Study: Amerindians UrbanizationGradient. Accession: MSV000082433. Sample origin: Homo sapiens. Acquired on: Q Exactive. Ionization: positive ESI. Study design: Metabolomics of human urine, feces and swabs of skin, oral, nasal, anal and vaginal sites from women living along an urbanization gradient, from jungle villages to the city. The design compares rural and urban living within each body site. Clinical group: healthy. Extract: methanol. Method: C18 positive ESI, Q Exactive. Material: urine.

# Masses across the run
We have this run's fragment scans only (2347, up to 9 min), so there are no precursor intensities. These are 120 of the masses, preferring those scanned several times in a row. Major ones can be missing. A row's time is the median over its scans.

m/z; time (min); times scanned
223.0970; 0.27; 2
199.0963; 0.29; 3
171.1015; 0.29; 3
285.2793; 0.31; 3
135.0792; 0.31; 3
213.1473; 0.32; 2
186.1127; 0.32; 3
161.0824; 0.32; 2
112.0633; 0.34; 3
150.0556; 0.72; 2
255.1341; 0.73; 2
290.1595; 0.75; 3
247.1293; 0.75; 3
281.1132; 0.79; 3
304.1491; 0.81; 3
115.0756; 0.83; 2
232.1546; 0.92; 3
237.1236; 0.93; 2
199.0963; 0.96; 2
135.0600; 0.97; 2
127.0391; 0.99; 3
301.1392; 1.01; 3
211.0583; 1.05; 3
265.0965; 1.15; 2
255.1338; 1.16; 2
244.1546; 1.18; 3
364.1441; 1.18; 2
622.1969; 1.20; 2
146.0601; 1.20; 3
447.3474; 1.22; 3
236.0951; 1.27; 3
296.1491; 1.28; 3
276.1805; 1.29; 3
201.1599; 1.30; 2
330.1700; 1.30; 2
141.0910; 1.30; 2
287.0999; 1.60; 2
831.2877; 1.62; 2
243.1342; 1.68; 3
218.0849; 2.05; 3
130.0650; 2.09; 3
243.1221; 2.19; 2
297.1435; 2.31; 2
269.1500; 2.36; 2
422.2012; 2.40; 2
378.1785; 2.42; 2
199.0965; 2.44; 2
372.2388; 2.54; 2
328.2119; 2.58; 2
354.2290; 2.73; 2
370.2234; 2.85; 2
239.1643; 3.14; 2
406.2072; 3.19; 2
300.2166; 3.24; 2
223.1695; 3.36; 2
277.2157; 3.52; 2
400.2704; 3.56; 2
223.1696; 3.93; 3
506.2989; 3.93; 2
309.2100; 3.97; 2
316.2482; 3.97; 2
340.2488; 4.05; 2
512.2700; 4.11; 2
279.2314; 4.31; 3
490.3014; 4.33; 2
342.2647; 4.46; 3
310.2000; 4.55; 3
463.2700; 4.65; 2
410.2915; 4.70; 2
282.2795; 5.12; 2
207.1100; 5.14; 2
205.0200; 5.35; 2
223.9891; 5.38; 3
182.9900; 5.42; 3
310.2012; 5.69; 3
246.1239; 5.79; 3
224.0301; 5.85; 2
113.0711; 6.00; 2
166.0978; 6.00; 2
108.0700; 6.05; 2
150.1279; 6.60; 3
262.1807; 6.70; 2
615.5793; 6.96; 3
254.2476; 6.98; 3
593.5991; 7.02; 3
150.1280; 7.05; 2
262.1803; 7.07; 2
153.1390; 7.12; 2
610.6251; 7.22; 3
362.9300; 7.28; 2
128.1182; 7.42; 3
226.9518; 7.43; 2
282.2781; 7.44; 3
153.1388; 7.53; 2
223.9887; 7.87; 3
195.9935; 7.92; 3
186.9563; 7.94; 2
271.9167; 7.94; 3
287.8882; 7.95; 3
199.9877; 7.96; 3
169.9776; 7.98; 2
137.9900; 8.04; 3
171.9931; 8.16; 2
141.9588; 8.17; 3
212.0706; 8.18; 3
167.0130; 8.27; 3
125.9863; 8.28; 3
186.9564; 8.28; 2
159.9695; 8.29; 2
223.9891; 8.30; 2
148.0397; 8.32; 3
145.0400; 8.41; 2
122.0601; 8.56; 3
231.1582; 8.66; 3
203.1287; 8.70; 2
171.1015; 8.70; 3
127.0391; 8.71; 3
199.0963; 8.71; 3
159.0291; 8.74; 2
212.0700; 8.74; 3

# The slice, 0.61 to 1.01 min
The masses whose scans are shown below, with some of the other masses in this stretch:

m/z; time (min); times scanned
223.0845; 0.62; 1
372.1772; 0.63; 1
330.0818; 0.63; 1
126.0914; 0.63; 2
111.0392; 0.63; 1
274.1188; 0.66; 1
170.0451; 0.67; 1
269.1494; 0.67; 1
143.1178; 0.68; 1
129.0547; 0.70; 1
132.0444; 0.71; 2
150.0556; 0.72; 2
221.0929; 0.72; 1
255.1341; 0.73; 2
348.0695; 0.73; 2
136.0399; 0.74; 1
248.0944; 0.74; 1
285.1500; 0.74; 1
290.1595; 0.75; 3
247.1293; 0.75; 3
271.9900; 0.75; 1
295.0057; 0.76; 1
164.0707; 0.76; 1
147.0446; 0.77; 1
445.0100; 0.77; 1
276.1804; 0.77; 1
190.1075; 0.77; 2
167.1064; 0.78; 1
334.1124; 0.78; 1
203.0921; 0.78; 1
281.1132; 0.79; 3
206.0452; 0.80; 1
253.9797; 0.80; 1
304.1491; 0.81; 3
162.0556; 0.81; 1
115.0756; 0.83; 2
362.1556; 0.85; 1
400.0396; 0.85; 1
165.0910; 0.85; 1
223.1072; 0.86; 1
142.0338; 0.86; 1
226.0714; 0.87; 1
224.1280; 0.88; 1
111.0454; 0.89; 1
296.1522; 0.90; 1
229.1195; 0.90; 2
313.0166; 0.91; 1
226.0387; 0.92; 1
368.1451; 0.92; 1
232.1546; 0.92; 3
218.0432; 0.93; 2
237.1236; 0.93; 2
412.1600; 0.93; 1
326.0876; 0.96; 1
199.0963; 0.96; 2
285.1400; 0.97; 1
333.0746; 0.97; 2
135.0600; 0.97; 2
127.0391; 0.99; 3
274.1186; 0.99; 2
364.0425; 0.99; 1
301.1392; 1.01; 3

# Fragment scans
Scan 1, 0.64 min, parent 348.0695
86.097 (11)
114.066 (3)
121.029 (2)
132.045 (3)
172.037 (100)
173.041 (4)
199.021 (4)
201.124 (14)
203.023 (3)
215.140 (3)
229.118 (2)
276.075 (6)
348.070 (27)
Mass differences fit C6H8O6 to 172.037. Ion C14H15NNaO8+, likely [M+Na]+ of C14H15NO8; structure open. Estimated probability 0.84. Likely class: Organooxygen compounds.
Chance of each structure for C14H15NO8 [M+Na]+:
- Dihyroxy-1H-indole glucuronide I, O=C(O)C1OC(Oc2cc3[nH]ccc3cc2O)C(O)C(O)C1O: 0.08
- O=C1Nc2ccccc2C1OC1OC(C(=O)O)C(O)C(O)C1O (in silico): 0.05
- not listed: 0.87

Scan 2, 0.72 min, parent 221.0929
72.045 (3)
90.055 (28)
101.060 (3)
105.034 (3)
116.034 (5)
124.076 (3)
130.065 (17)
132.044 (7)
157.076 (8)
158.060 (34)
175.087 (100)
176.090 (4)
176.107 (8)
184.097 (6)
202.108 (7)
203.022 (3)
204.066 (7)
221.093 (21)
Mass differences fit CH2O2 to 175.087. Tentatively Oxindolylalanine, NC(CC1C(=O)Nc2ccccc21)C(=O)O (C11H12N2O3, [M+H]+). Estimated probability 0.55.
Chance of each structure for C11H12N2O3 [M+H]+:
- Oxindolylalanine, NC(CC1C(=O)Nc2ccccc21)C(=O)O: 0.55
- 2-(3-amino-2-oxo-3,4-dihydro-1H-quinolin-4-yl)acetic acid, NC1C(=O)Nc2ccccc2C1CC(=O)O: 0.04
- 2-amino-3-(3-hydroxyindol-3-yl)propanoic acid, NC(CC1(O)C=Nc2ccccc21)C(=O)O: 0.04
- O=C(O)C1CC2(O)c3ccccc3NC2N1: 0.04
- not listed: 0.33

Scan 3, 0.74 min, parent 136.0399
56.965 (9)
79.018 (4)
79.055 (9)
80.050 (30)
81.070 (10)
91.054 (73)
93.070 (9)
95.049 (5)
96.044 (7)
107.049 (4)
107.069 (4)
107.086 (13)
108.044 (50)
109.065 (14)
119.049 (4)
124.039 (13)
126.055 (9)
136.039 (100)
Mass differences fit CO to 108.044. The ion is C7H6NO2+.

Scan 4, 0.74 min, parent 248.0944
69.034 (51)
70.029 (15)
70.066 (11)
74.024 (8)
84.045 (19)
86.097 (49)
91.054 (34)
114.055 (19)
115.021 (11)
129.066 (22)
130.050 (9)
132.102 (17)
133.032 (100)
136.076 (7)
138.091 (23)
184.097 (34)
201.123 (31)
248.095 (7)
Tentative composition C10H18NO4S+. This scan alone may not settle the call. Estimated probability 0.87.

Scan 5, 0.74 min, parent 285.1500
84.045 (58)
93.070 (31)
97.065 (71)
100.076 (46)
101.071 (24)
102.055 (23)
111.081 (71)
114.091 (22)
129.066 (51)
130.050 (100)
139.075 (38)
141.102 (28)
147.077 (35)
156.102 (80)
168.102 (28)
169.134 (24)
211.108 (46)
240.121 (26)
Fragments with one fitting formula: 93.070 C7H9+, 84.045 C4H6NO+. Possible markers: 84.045 (glutamate or glutamine fragment). Formula: undetermined. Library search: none.

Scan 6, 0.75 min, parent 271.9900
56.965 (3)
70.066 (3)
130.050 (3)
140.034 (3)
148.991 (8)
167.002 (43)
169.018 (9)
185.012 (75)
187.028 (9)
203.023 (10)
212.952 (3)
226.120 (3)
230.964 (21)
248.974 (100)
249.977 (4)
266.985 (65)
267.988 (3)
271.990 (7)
Likely metal adduct ion. Estimated probability 0.60.

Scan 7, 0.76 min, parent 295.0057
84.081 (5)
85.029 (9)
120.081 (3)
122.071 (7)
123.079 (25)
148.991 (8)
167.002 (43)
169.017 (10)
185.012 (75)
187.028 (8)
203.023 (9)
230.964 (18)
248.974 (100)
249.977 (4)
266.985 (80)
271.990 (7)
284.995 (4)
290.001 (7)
Fragments with one fitting formula: 85.029 C4H5O2+, 84.081 C5H10N+. Formula: undetermined. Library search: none.

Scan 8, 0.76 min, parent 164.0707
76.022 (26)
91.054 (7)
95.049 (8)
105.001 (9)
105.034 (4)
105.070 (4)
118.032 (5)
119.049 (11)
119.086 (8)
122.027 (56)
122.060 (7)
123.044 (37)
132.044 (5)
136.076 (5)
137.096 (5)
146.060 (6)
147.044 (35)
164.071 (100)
Mass differences fit NH3 to 147.044, H2O to 146.060, C2H2O to 122.060, CH3NO to 119.049. The ion is C9H10NO2+. Estimated probability 0.98.

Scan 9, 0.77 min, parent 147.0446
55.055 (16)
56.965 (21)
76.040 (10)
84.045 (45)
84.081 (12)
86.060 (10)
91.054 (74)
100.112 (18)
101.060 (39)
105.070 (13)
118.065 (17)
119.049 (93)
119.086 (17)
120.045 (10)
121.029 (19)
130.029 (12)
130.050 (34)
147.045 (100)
Mass differences fit CO to 119.049. Fragments with one fitting formula: 91.054 C7H7+, 86.060 C4H8NO+, 84.081 C5H10N+, 84.045 C4H6NO+. Possible markers: 91.054 (benzyl or tropylium), 84.045 (glutamate or glutamine fragment). Formula: undetermined. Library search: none.

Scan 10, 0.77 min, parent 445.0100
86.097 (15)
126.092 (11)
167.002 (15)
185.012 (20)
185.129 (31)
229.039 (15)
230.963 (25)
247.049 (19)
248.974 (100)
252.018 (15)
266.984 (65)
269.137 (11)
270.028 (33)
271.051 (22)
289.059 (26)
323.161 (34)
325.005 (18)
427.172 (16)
Fragments with one fitting formula: 126.092 C7H12NO+, 86.097 C5H12N+. Possible markers: 86.097 (leucine or isoleucine immonium). Formula: undetermined. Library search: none.

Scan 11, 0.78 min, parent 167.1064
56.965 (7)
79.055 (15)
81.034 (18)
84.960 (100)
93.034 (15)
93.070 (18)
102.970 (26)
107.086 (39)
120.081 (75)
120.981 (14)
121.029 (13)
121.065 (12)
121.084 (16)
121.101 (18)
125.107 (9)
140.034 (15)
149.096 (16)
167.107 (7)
Mass differences fit H2O to 149.096, CH2O2 to 121.101, C2H6O to 121.065, C2H4O2 to 107.086. Fragments with one fitting formula: 121.101 C9H13+, 120.081 C8H10N+, 107.086 C8H11+, 93.070 C7H9+, 81.034 C5H5O+. Possible markers: 120.081 (phenylalanine immonium). Formula: undetermined. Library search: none.

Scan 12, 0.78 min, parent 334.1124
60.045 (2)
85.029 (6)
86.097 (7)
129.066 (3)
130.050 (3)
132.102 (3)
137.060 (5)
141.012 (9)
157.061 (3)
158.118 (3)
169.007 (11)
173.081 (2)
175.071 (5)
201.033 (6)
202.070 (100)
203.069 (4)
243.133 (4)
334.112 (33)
Mass differences fit C5H8O4 to 202.070. Ion C12H17N5NaO5+, likely [M+Na]+ of C12H17N5O5; structure open. Estimated probability 0.71.
Chance of each structure for C12H17N5O5 [M+Na]+:
- N2,N2-Dimethylguanosine, CN(C)c1nc2c(ncn2C2OC(CO)C(O)C2O)c(=O)[nH]1: 0.22
- not listed: 0.78

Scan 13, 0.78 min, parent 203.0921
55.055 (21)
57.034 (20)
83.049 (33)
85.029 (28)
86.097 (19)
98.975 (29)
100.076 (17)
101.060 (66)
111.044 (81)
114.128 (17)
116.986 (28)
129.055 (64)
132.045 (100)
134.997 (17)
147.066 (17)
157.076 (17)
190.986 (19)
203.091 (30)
Mass differences fit C6H10O4 to 57.034. Fragments with one fitting formula: 157.076 C10H9N2+, 85.029 C4H5O2+, 83.049 C5H7O+, 57.034 C3H5O+, 55.055 C4H7+. Formula: undetermined. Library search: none.

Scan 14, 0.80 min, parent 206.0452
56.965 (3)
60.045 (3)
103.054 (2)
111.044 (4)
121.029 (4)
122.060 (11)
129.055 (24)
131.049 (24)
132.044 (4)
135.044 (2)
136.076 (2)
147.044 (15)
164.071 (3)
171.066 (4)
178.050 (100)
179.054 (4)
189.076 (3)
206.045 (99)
Mass differences fit CO to 178.050. Ion C10H8NO4+, likely [M+H]+ of C10H7NO4; structure open. Estimated probability 0.79.
Chance of each structure for C10H7NO4 [M+H]+:
- xanthurenic acid, O=C(O)c1cc(O)c2cccc(O)c2n1: 0.21
- (8-hydroxy-4-oxo-1H-quinolin-2-yl) formate, O=COc1cc(=O)c2cccc(O)c2[nH]1: 0.05
- not listed: 0.74

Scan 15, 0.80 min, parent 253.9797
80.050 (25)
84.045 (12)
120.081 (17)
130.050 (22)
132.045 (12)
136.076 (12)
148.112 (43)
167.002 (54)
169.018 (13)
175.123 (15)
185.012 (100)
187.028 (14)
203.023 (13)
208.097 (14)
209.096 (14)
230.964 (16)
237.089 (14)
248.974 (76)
Formula: undetermined. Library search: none.

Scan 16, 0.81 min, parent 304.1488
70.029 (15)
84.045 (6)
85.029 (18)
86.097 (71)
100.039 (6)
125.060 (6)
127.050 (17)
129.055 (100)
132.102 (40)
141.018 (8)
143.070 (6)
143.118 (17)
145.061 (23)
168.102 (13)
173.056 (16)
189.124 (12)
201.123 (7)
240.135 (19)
Ion C12H22N3O6+, likely [M+H]+ of C12H21N3O6; structure open. This scan alone may not settle the call. Estimated probability 0.83.

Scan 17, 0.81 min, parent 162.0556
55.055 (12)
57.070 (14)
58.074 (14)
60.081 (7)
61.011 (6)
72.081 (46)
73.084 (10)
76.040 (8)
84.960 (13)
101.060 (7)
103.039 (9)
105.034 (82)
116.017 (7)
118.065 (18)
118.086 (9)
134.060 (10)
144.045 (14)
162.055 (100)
Mass differences fit H2O to 144.045, CO to 134.060, CO2 to 118.065. The ion is C9H8NO2+.

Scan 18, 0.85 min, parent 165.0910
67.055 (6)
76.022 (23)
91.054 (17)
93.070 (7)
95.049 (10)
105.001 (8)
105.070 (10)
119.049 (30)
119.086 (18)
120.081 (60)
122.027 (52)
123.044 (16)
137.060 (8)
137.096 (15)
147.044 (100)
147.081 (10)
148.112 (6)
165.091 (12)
Mass differences fit CO to 137.096, C3H6 to 123.044, CH2O2 to 119.086, C2H6O to 119.049. Fragments with one fitting formula: 120.081 C8H10N+, 119.086 C9H11+, 105.070 C8H9+, 93.070 C7H9+, 91.054 C7H7+. Possible markers: 120.081 (phenylalanine immonium), 91.054 (benzyl or tropylium). Formula: undetermined. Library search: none.

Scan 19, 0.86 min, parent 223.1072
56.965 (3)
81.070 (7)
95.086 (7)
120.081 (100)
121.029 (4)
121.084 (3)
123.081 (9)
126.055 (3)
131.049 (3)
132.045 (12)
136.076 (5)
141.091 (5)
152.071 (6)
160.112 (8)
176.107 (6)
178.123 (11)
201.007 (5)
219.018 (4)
Mass differences fit C3H9NO2 to 132.045. Tentative composition C11H15N2O3+. Estimated probability 0.55. Likely class: Carboxylic acids and derivatives.

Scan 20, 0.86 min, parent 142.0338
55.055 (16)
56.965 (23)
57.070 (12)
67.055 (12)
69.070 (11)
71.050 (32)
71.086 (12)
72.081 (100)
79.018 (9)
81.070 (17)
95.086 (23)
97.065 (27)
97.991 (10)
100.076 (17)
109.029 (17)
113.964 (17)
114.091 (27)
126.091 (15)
Fragments with one fitting formula: 79.018 C5H3O+, 67.055 C5H7+, 55.055 C4H7+. Formula: undetermined. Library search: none.

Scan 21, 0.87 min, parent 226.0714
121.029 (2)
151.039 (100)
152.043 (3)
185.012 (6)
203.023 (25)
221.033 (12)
Mass differences fit C2H5NO2 to 151.039. The ion is C10H12NO5+. Estimated probability 0.98. Likely class: Carboxylic acids and derivatives. This scan alone may not settle the call.

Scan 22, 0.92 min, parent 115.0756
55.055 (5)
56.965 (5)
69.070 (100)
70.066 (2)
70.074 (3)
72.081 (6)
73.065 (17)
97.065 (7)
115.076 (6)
Ion C6H11O2+, likely [M+H]+ of C6H10O2; structure open. Estimated probability 0.98.
Chance of each structure for C6H10O2 [M+H]+:
- Caprolactone, O=C1CCCCCO1: 0.27
- 5-Hexanolide, CC1CCCC(=O)O1: 0.05
- Gamma-Caprolactone, CCC1CCC(=O)O1: 0.04
- not listed: 0.64

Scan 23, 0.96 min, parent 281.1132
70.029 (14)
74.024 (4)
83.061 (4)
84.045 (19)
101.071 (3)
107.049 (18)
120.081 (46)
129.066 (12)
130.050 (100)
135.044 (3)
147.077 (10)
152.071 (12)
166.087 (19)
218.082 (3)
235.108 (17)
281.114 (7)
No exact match. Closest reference: FA 9:4 amide of glutamine ([M+H]+ 279.1339), shifted by +1.9793 (+O -CH2). Formula C13H16N2O5, [M+H]+. The scaffold is a hypothesis.

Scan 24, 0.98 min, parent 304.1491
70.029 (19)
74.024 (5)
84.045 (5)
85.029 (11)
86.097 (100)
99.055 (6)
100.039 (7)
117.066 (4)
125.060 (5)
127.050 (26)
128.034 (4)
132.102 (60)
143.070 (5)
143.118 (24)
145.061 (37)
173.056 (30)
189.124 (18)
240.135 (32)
Ion C12H22N3O6+, likely [M+H]+ of C12H21N3O6; structure open. Estimated probability 0.98. Likely class: Polypeptides.
Chance of each structure for C12H21N3O6 [M+H]+:
- Asp-Gly-Leu, CC(C)CC(NC(=O)CNC(=O)C(N)CC(=O)O)C(=O)O: 0.16
- Asp-Gly-Ile, CCC(C)C(NC(=O)CNC(=O)C(N)CC(=O)O)C(=O)O: 0.09
- not listed: 0.75

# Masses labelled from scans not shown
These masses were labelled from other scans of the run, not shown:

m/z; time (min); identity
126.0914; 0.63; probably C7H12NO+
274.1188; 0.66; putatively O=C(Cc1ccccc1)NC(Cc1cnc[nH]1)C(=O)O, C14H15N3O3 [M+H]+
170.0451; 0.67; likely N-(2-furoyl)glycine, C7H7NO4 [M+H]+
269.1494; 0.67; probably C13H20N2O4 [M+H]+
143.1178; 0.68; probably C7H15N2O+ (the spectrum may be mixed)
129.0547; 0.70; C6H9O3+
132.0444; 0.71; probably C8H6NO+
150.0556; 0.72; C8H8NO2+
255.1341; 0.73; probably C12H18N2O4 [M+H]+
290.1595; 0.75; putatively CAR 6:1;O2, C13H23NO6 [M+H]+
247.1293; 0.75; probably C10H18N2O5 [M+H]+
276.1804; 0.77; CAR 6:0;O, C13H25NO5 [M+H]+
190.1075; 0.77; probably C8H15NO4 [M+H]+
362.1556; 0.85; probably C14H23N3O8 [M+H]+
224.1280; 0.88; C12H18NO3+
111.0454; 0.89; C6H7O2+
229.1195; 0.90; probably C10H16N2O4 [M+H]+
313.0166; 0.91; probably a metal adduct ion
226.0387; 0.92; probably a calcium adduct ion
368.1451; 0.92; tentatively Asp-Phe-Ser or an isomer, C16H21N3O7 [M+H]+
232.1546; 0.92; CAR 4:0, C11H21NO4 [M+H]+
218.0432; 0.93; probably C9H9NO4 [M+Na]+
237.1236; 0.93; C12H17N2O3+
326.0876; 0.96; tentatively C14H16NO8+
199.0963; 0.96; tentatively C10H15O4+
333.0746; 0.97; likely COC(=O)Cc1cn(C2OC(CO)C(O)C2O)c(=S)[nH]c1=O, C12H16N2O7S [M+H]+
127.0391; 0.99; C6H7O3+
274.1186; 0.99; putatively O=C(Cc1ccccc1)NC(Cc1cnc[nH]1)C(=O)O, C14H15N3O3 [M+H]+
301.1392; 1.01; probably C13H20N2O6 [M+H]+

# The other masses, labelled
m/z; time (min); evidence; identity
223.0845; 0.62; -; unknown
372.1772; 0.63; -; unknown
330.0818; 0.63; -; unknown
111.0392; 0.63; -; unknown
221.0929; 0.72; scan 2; tentatively Oxindolylalanine, C11H12N2O3 [M+H]+
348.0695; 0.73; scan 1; probably C14H15NO8 [M+Na]+
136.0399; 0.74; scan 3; probably C7H6NO2+
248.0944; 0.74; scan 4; tentatively C10H18NO4S+
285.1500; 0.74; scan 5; unknown
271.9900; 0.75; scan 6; probably a metal adduct ion
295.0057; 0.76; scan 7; unknown
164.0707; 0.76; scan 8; C9H10NO2+
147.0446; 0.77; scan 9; unknown
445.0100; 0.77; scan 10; unknown
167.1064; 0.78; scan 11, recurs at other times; unknown (perhaps background, or a peak's tail)
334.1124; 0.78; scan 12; probably C12H17N5O5 [M+Na]+
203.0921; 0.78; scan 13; unknown
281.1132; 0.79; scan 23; probably C13H16N2O5 [M+H]+
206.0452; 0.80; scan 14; probably C10H7NO4 [M+H]+
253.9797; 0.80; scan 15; unknown
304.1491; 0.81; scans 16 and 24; probably C12H21N3O6 [M+H]+
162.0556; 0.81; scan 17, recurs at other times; probably C9H8NO2+ (perhaps background, or a peak's tail)
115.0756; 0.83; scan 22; probably C6H10O2 [M+H]+
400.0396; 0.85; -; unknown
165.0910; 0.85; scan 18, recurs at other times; unknown (perhaps background, or a peak's tail)
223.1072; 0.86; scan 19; tentatively C11H15N2O3+
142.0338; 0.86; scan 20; unknown
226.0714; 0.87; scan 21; probably C10H12NO5+
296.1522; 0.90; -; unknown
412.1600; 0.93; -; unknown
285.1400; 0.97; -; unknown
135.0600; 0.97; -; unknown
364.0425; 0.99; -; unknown